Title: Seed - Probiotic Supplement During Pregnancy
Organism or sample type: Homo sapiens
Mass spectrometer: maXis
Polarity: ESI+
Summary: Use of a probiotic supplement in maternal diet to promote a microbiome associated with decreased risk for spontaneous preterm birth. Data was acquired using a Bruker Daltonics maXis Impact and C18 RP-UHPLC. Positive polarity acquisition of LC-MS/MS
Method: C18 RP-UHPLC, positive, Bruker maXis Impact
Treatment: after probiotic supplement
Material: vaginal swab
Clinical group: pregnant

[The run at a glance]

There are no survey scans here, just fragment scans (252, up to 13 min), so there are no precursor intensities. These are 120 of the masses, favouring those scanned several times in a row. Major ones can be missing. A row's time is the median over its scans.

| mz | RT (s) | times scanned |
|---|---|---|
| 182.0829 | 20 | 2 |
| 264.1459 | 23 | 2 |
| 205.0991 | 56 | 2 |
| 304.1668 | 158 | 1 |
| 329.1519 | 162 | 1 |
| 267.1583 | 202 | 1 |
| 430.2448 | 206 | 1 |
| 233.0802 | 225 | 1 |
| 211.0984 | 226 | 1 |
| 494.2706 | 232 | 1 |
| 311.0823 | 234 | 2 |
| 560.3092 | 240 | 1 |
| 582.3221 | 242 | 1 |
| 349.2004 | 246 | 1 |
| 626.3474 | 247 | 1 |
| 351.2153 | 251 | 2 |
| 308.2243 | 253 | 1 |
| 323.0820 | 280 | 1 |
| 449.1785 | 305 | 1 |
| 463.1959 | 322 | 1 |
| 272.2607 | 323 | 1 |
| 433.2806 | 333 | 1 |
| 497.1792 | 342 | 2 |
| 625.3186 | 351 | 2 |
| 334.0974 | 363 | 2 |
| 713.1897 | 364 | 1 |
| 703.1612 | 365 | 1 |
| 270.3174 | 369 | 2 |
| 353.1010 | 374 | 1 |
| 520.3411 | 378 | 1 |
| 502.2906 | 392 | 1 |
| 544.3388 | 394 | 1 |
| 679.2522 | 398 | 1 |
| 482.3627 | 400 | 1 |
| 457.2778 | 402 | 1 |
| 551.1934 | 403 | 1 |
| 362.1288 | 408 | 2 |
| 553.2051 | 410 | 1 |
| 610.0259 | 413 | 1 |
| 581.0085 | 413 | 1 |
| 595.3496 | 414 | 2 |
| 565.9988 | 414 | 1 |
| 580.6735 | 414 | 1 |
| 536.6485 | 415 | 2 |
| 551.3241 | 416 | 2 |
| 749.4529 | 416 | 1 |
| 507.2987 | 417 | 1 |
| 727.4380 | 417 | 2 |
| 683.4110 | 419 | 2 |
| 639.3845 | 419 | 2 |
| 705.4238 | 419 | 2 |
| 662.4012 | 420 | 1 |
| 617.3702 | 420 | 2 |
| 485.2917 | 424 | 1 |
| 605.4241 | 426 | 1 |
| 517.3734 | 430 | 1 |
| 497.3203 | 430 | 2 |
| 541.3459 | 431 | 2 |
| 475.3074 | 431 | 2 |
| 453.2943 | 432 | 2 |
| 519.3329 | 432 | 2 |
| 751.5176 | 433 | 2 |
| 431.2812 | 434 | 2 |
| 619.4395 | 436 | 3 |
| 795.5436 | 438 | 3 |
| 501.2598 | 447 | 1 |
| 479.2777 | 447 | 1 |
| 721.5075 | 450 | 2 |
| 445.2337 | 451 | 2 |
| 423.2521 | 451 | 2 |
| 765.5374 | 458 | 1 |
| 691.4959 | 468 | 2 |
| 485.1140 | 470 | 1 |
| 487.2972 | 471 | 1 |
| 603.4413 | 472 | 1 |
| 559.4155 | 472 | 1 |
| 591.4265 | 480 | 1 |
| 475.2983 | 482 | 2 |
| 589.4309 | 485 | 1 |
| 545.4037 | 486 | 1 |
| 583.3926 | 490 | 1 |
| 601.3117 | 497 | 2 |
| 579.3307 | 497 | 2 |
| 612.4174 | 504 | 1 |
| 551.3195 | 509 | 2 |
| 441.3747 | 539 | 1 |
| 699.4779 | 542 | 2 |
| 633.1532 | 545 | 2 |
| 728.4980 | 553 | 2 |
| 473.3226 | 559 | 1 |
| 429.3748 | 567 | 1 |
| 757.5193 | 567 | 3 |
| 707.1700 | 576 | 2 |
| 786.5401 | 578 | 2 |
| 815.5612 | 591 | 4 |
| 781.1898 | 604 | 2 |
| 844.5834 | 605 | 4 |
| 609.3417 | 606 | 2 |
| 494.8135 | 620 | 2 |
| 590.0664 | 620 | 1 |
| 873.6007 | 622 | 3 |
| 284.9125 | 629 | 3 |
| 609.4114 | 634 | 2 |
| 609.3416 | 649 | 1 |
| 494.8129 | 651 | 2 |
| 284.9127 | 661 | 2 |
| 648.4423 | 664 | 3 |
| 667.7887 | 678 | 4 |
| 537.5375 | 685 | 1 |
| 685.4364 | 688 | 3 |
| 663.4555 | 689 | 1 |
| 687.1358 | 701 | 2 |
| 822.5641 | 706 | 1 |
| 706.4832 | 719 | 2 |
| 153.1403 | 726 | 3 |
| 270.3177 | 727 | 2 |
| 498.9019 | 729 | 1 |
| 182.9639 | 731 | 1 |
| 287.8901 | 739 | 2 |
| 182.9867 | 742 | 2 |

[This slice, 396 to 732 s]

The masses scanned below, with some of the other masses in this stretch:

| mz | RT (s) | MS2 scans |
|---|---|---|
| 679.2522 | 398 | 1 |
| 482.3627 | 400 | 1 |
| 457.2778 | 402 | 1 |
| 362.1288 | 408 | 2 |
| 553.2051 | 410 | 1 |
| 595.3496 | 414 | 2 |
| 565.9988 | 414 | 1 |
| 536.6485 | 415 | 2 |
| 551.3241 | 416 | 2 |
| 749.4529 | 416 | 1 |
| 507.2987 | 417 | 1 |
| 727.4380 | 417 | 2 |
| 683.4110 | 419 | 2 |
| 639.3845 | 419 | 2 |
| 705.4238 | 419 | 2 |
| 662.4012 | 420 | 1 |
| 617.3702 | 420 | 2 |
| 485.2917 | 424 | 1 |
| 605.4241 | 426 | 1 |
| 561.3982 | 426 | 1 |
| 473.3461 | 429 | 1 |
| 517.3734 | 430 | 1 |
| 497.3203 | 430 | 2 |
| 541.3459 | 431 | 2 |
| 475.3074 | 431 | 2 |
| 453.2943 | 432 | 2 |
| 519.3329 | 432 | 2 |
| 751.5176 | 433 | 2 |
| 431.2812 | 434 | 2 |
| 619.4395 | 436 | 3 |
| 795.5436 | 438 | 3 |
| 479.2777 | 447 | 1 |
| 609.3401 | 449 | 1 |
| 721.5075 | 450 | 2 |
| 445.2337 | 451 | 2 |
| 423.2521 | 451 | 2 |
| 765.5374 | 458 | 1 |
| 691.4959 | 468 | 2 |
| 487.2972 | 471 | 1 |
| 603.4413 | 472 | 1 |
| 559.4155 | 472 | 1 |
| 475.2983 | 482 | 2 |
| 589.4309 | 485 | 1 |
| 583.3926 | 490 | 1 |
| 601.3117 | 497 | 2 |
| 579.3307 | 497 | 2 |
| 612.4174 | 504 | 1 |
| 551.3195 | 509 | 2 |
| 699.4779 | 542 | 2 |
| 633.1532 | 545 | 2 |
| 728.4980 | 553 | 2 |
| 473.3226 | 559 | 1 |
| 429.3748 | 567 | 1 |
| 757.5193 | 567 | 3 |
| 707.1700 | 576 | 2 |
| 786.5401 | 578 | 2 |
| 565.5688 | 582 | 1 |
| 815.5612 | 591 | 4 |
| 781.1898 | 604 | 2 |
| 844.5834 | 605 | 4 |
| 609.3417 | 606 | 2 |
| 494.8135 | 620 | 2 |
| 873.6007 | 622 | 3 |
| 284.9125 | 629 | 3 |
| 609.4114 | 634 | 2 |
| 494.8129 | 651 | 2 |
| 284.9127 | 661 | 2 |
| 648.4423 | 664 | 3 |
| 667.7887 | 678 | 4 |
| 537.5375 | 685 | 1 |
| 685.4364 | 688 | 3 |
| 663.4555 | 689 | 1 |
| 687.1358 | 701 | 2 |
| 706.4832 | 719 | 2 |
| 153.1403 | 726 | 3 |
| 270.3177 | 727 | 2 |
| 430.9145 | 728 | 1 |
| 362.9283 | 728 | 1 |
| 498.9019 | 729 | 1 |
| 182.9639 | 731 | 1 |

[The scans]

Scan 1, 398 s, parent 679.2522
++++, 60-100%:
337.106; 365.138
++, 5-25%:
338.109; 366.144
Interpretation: Ranked ion formulas (unconfirmed): C40H39O10+ 0.13.

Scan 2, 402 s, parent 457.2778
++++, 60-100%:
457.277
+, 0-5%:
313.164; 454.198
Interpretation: Ion formula C22H42NaO8+; adduct and structure open. A better scan would help confirm this.

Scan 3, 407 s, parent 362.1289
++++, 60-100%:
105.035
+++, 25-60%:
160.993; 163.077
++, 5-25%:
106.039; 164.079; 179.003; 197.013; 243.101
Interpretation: No annotation.

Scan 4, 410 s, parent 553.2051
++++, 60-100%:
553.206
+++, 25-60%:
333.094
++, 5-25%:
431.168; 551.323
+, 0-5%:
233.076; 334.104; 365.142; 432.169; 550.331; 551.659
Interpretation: Tentative composition C28H34NaO10+. A better scan would help confirm this. (p = 0.72).
Possible structures for C28H34O10 [M+Na]+ (probability):
bis[2-(2-benzoyloxyethoxy)ethyl] hexanedioate, O=C(CCCCC(=O)OCCOCCOC(=O)c1ccccc1)OCCOCCOC(=O)c1ccccc1 34%
other 66%
Annotated peaks:
233.076: C11H14NaO4+
553.206: C28H34NaO10+ precursor

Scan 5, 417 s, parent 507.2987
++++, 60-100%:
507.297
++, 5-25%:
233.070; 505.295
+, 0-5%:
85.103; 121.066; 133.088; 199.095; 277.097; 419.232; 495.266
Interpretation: Low-mass fragments fit 85.103 C6H13+.

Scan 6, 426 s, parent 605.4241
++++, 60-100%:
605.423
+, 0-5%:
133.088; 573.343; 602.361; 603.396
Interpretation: Tentative composition C32H61O10+. Another ion of the same compound would help confirm this.

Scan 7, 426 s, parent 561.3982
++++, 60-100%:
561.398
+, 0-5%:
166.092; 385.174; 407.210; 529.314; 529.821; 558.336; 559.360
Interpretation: Tentative composition C28H58NaO9+. A better scan would help confirm this.

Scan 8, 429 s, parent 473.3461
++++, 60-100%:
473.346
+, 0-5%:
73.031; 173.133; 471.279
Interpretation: Tentative composition C24H50NaO7+. A better scan would help confirm this.

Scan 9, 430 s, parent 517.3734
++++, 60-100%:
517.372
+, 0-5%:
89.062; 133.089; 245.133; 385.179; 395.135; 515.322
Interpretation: Tentative composition C26H54NaO8+. A better scan would help confirm this.

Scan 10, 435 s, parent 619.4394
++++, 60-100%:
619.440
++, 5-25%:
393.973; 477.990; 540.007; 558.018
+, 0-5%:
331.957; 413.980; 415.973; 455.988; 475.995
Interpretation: Tentative composition C31H64NaO10+. Another ion of the same compound would help confirm this.

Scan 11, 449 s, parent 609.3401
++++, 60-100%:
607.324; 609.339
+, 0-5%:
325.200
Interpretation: Tentative composition C34H50NaO8+.

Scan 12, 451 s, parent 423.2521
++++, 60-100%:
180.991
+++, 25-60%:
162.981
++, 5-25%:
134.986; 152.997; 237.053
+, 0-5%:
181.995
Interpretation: Tentatively dibutyl 2-dibutoxyphosphorylbutanedioate, CCCCOC(=O)CC(C(=O)OCCCC)P(=O)(OCCCC)OCCCC (C20H39O7P, [M+H]+). (p = 0.64).
Possible structures for C20H39O7P [M+H]+ (probability):
dibutyl 2-dibutoxyphosphorylbutanedioate, CCCCOC(=O)CC(C(=O)OCCCC)P(=O)(OCCCC)OCCCC 64%
other 36%
Annotated peaks:
134.986: C3H4O4P+
152.997: C3H6O5P+
162.981: C4H4O5P+
180.991: C4H6O6P+
237.053: C8H14O6P+ (C12H26O lost)

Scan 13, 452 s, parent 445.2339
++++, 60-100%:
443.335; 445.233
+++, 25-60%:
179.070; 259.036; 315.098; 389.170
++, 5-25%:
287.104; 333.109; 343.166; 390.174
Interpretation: Elutes with scan 12, and the two masses fit one molecule, C20H39O7P, as [M+H]+ there and [M+Na]+ here. The ion is then C20H39NaO7P+.
Annotated peaks:
259.036: C8H13NaO6P+ (C12H26O lost)
287.104: C11H21NaO5P+ (C9H18O2 lost)
315.098: C12H21NaO6P+ (C8H18O lost)
333.109: C12H23NaO7P+ (C8H16 lost)
389.170: C16H31NaO7P+ (C4H8 lost)
445.233: C20H39NaO7P+ precursor

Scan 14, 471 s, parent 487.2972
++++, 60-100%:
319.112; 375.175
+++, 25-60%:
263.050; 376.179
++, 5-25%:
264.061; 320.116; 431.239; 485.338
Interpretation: Tentatively CC(C)(C)c1cc2c(c(C(C)(C)C)c1)OP(=O)(O)Oc1c(cc(C(C)(C)C)cc1C(C)(C)C)C2 (C29H43O4P, [M+H]+). (p = 0.52).
Possible structures for C29H43O4P [M+H]+ (probability):
CC(C)(C)c1cc2c(c(C(C)(C)C)c1)OP(=O)(O)Oc1c(cc(C(C)(C)C)cc1C(C)(C)C)C2 52%
CC(C)(C)c1ccc2c(C(C)(C)C)c1Cc1c(C(C)(C)C)ccc(c1C(C)(C)C)OP(=O)(O)O2 4%
COP1(=O)Oc2c(cc(C(C)(C)C)cc2C(C)(C)C)-c2cc(C(C)(C)C)cc(C(C)(C)C)c2O1 4%
CC(C)(C)c1cc2c(c(C(C)(C)C)c1)Cc1c(cc(C(C)(C)C)cc1C(C)(C)C)OP(=O)(O)O2 4%
other 36%
Annotated peaks:
319.112: C17H20O4P+ (C12H24 lost)
375.175: C21H28O4P+ (C8H16 lost)
431.239: C25H36O4P+ (C4H8 lost)

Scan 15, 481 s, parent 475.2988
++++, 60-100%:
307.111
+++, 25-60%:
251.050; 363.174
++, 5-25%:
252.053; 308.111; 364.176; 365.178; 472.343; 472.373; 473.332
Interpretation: Ion C28H44O4P+, likely [M+H]+ of C28H43O4P; structure open. (p = 0.89).
Annotated peaks:
307.111: C16H20O4P+ (C12H24 lost)
363.174: C20H28O4P+ (C8H16 lost)

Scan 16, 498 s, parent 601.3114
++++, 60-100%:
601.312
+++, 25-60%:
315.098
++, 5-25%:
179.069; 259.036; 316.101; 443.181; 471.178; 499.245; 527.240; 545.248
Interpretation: Ion C28H51NaO10P+, likely [M+Na]+ of C28H51O10P; structure open. (p = 0.85).
Annotated peaks:
443.181: C19H33NaO8P+ (C9H18O2 lost)
471.178: C20H33NaO9P+ (C8H18O lost)
527.240: C24H41NaO9P+ (C4H10O lost)
545.248: C24H43NaO10P+ (C4H8 lost)
601.312: C28H51NaO10P+ precursor

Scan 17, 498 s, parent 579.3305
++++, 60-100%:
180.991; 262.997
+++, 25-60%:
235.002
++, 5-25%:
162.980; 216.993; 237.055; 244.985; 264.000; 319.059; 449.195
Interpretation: Comes out with scan 16, and together they fit one molecule, C28H51O10P, as [M+Na]+ there and [M+H]+ here. So this ion is probably C28H52O10P+.
Possible structures for C28H51O10P [M+H]+ (probability):
CCCCOC(=O)CC(C(=O)OCCCC)P(=O)(OCCCC)C(CC(=O)OCCCC)C(=O)OCCCC (in silico) 13%
other 87%
Annotated peaks:
162.980: C4H4O5P+
180.991: C4H6O6P+
244.985: C8H6O7P+
449.195: C20H34O9P+ (C8H18O lost)

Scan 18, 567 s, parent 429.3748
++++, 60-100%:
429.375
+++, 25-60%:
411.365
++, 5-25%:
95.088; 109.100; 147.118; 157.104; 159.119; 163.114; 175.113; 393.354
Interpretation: Ion C29H49O2+, likely [M+H]+ of C29H48O2; structure open. (p = 0.80).
Possible structures for C29H48O2 [M+H]+ (probability):
CCC(CCC(C)C1CCC2C3C(=O)C=C4CC(O)CCC4(C)C3CCC12C)C(C)C 23%
Stigmastane-3,6-dione, CCC(CCC(C)C1CCC2C3CC(=O)C4CC(=O)CCC4(C)C3CCC12C)C(C)C 6%
CCC(CCC(C)C1CCC2C3C(C=O)=C4CC(O)CCC4(C)C3CCC12C)C(C)C 6%
other 65%
Annotated peaks:
109.100: C8H13+
147.118: C11H15+
163.114: C11H15O+
175.113: C12H15O+
393.354: C29H45+ (2 H2O lost)
411.365: C29H47O+ (H2O lost)
429.375: C29H49O2+ precursor

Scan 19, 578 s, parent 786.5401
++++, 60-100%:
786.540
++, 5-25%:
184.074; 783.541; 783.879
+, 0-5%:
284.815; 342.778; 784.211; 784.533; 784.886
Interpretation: Tentative composition C44H78NNaO7P+. Another ion of the same compound would help confirm this.

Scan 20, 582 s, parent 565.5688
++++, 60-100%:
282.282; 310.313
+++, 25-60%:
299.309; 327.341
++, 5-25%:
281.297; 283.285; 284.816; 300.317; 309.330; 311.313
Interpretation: Likely N-[2-(hexadecanoylamino)ethyl]octadecanamide, CCCCCCCCCCCCCCCCCC(=O)NCCNC(=O)CCCCCCCCCCCCCCC or a close isomer (C36H72N2O2, [M+H]+). (p = 0.73).
Annotated peaks:
281.297: C18H37N2+
282.282: C18H36NO+
299.309: C18H39N2O+
309.330: C20H41N2+
310.313: C20H40NO+
327.341: C20H43N2O+

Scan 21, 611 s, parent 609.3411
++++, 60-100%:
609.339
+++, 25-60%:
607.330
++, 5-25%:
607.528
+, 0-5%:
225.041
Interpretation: Tentative composition C34H50NaO8+. A better scan would help confirm this.

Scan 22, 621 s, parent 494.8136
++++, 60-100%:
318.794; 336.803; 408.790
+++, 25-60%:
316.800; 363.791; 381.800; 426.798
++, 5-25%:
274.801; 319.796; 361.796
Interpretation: Reads as inorganic or metal-containing ion. (p = 0.80)

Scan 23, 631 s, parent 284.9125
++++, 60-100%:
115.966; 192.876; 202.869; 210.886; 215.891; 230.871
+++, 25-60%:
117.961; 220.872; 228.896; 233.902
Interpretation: Reads as inorganic or metal-containing ion. (p = 0.80)

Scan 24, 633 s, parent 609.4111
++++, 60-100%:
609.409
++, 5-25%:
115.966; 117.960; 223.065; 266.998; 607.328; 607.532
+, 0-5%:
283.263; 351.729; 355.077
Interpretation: Reads as siloxane background ion. A better scan would help confirm this. (p = 0.93)

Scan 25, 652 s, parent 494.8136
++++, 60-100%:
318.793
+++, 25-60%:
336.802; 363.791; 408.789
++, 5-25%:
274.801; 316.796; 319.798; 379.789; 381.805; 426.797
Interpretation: Reads as inorganic or metal-containing ion. (p = 0.80)

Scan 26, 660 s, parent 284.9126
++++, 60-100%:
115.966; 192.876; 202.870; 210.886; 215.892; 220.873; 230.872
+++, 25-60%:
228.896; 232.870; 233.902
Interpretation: Reads as inorganic or metal-containing ion. (p = 0.80)

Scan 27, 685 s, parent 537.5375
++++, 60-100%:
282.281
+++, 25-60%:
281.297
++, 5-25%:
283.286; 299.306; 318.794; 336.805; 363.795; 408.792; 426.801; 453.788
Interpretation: [M+H]+ of C34H68N2O2; a weak lead is N-[2-(hexadecanoylamino)ethyl]hexadecanamide, CCCCCCCCCCCCCCCC(=O)NCCNC(=O)CCCCCCCCCCCCCCC or something close to it. (p = 0.65).
Annotated peaks:
281.297: C18H37N2+
282.281: C18H36NO+
299.306: C18H39N2O+

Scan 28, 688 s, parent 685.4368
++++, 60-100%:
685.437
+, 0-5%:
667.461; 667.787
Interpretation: Ion formula C42H63NaO4P+; adduct and structure open. Another ion of the same compound would help confirm this.

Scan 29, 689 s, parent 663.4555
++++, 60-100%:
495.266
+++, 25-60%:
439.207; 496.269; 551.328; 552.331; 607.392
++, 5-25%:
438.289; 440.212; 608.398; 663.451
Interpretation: Formula C42H63O4P, ion [M+H]+. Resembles Tris(2,4-di-tert-butylphenyl)phosphate (CC(C)(C)c1ccc(OP(=O)(Oc2ccc(C(C)(C)C)cc2C(C)(C)C)Oc2ccc(C(C)(C)C)cc2C(C)(C)C)c(C(C)(C)C)c1) but not peak for peak; possibly an isomer.
Annotated peaks:
439.207: C26H32O4P+
495.266: C30H40O4P+ (C12H24 lost)
551.328: C34H48O4P+ (C8H16 lost)
607.392: C38H56O4P+ (C4H8 lost)
663.451: C42H64O4P+ precursor

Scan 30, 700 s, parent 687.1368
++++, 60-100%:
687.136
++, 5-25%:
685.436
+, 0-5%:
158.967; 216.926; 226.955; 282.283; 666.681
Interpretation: Reads as inorganic or metal-containing ion. A better scan would help confirm this. (p = 0.72)

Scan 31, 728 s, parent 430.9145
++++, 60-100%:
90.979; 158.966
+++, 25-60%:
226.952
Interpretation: Reads as salt cluster ion. (p = 0.80)

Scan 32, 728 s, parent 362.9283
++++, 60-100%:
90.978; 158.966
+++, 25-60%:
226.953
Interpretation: Reads as salt cluster ion. (p = 0.80)

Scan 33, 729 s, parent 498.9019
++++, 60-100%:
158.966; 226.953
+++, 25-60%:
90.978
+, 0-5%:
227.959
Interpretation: Reads as salt cluster ion. (p = 0.96)

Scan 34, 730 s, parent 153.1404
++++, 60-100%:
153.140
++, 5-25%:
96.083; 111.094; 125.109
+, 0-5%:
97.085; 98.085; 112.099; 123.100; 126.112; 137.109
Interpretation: Ion formula C9H17N2+; adduct and structure open. (p = 1.00).
Annotated peaks:
111.094: C6H11N2+ (C3H6 lost)
125.109: C7H13N2+ (C2H4 lost)
137.109: C8H13N2+ (CH4 lost)
153.140: C9H17N2+ precursor

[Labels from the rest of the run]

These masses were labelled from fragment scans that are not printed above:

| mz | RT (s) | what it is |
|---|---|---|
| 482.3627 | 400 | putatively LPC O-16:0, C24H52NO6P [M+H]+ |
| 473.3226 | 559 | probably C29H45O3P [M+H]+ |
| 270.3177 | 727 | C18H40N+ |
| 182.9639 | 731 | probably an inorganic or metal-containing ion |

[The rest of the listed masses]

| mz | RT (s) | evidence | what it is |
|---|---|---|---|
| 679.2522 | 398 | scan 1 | not assigned |
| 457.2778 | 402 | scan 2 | probably C22H42NaO8+ |
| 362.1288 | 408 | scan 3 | not assigned |
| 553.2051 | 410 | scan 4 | tentatively C28H34NaO10+ |
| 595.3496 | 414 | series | probably an ethoxylated polymer, in a series with steps of C2H4O |
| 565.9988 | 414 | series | probably an ethoxylated polymer, in a series with steps of C2H4O |
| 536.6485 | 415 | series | probably an ethoxylated polymer, in a series with steps of C2H4O |
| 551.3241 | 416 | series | probably an ethoxylated polymer, in a series with steps of C2H4O |
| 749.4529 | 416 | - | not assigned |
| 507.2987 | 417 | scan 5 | not assigned |
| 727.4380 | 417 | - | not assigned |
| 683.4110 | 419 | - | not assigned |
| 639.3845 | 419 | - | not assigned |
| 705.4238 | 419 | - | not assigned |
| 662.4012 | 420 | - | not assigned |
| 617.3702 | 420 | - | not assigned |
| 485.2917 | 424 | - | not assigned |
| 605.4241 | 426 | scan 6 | tentatively C32H61O10+ |
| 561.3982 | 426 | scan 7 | tentatively C28H58NaO9+ |
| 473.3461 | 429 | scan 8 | tentatively C24H50NaO7+ |
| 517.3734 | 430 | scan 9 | tentatively C26H54NaO8+ |
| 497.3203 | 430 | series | probably an ethoxylated polymer, in a series with steps of C2H4O |
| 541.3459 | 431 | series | probably an ethoxylated polymer, in a series with steps of C2H4O |
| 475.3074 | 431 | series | probably an ethoxylated polymer, in a series with steps of C2H4O |
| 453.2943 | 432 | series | probably an ethoxylated polymer, in a series with steps of C2H4O |
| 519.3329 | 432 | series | probably an ethoxylated polymer, in a series with steps of C2H4O |
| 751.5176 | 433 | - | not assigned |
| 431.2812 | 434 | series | probably an ethoxylated polymer, in a series with steps of C2H4O |
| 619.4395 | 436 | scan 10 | tentatively C31H64NaO10+ |
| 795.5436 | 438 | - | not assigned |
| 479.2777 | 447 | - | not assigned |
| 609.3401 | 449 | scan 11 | tentatively C34H50NaO8+ |
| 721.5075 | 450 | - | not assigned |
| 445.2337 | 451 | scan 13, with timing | probably [M+Na]+ of the molecule that gives 423.2521 (tentatively dibutyl 2-dibutoxyphosphorylbutanedioate), usually a lab contaminant |
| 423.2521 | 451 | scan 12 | tentatively dibutyl 2-dibutoxyphosphorylbutanedioate, C20H39O7P [M+H]+, usually a lab contaminant |
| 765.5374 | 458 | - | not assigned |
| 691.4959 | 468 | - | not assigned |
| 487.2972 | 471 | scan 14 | tentatively CC(C)(C)c1cc2c(c(C(C)(C)C)c1)OP(=O)(O)Oc1c(cc(C(C)(C)C)cc1C(C)(C)C)C2, C29H43O4P [M+H]+, usually a lab contaminant |
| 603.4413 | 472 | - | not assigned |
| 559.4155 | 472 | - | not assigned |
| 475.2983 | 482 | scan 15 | probably C28H43O4P [M+H]+ |
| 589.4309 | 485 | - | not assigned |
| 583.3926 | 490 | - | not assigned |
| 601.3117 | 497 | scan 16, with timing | probably [M+Na]+ of the molecule that gives 579.3307 (C28H51O10P) |
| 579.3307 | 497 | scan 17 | probably C28H51O10P [M+H]+ |
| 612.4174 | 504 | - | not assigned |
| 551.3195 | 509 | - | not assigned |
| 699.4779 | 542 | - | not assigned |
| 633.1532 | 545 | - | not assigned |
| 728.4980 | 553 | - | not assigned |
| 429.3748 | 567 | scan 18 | probably C29H48O2 [M+H]+ |
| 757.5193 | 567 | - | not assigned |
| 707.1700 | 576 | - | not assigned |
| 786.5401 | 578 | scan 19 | tentatively C44H78NNaO7P+ |
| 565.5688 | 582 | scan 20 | likely N-[2-(hexadecanoylamino)ethyl]octadecanamide or an isomer, C36H72N2O2 [M+H]+, usually a lab contaminant |
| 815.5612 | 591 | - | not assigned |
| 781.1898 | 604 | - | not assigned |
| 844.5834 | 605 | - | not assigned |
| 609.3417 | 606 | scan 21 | tentatively C34H50NaO8+ |
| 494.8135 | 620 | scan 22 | probably an inorganic or metal-containing ion |
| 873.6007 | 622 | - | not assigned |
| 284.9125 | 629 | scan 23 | probably an inorganic or metal-containing ion |
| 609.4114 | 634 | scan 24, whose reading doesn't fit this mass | not assigned |
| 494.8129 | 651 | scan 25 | probably an inorganic or metal-containing ion |
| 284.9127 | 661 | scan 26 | probably an inorganic or metal-containing ion |
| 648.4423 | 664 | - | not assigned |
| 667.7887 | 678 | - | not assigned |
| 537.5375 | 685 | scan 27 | tentatively N-[2-(hexadecanoylamino)ethyl]hexadecanamide or an isomer, C34H68N2O2 [M+H]+, usually a lab contaminant |
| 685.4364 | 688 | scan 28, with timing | probably [M+Na]+ of the molecule that gives 663.4555 (tentatively Tris(2,4-di-tert-butylphenyl)phosphate or an isomer), usually a lab contaminant |
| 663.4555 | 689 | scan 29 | tentatively Tris(2,4-di-tert-butylphenyl)phosphate or an isomer, C42H63O4P [M+H]+, usually a lab contaminant |
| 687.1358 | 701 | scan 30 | probably an inorganic or metal-containing ion |
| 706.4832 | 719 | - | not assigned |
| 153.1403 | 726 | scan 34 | C9H17N2+ |
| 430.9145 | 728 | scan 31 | probably a salt cluster ion |
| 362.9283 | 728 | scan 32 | probably a salt cluster ion |
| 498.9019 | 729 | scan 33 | probably a salt cluster ion |

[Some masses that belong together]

- At 451 s, 2 masses probably come from one molecule, tentatively dibutyl 2-dibutoxyphosphorylbutanedioate (C20H39O7P), usually a lab contaminant: 423.2521 [M+H]+ and 445.2337 [M+Na]+.
- At 497 s, 2 masses probably come from one molecule, C28H51O10P: 579.3307 [M+H]+ and 601.3117 [M+Na]+.
- At 689 s, 2 masses probably come from one molecule, tentatively Tris(2,4-di-tert-butylphenyl)phosphate or an isomer (C42H63O4P), usually a lab contaminant: 663.4555 [M+H]+ and 685.4364 [M+Na]+.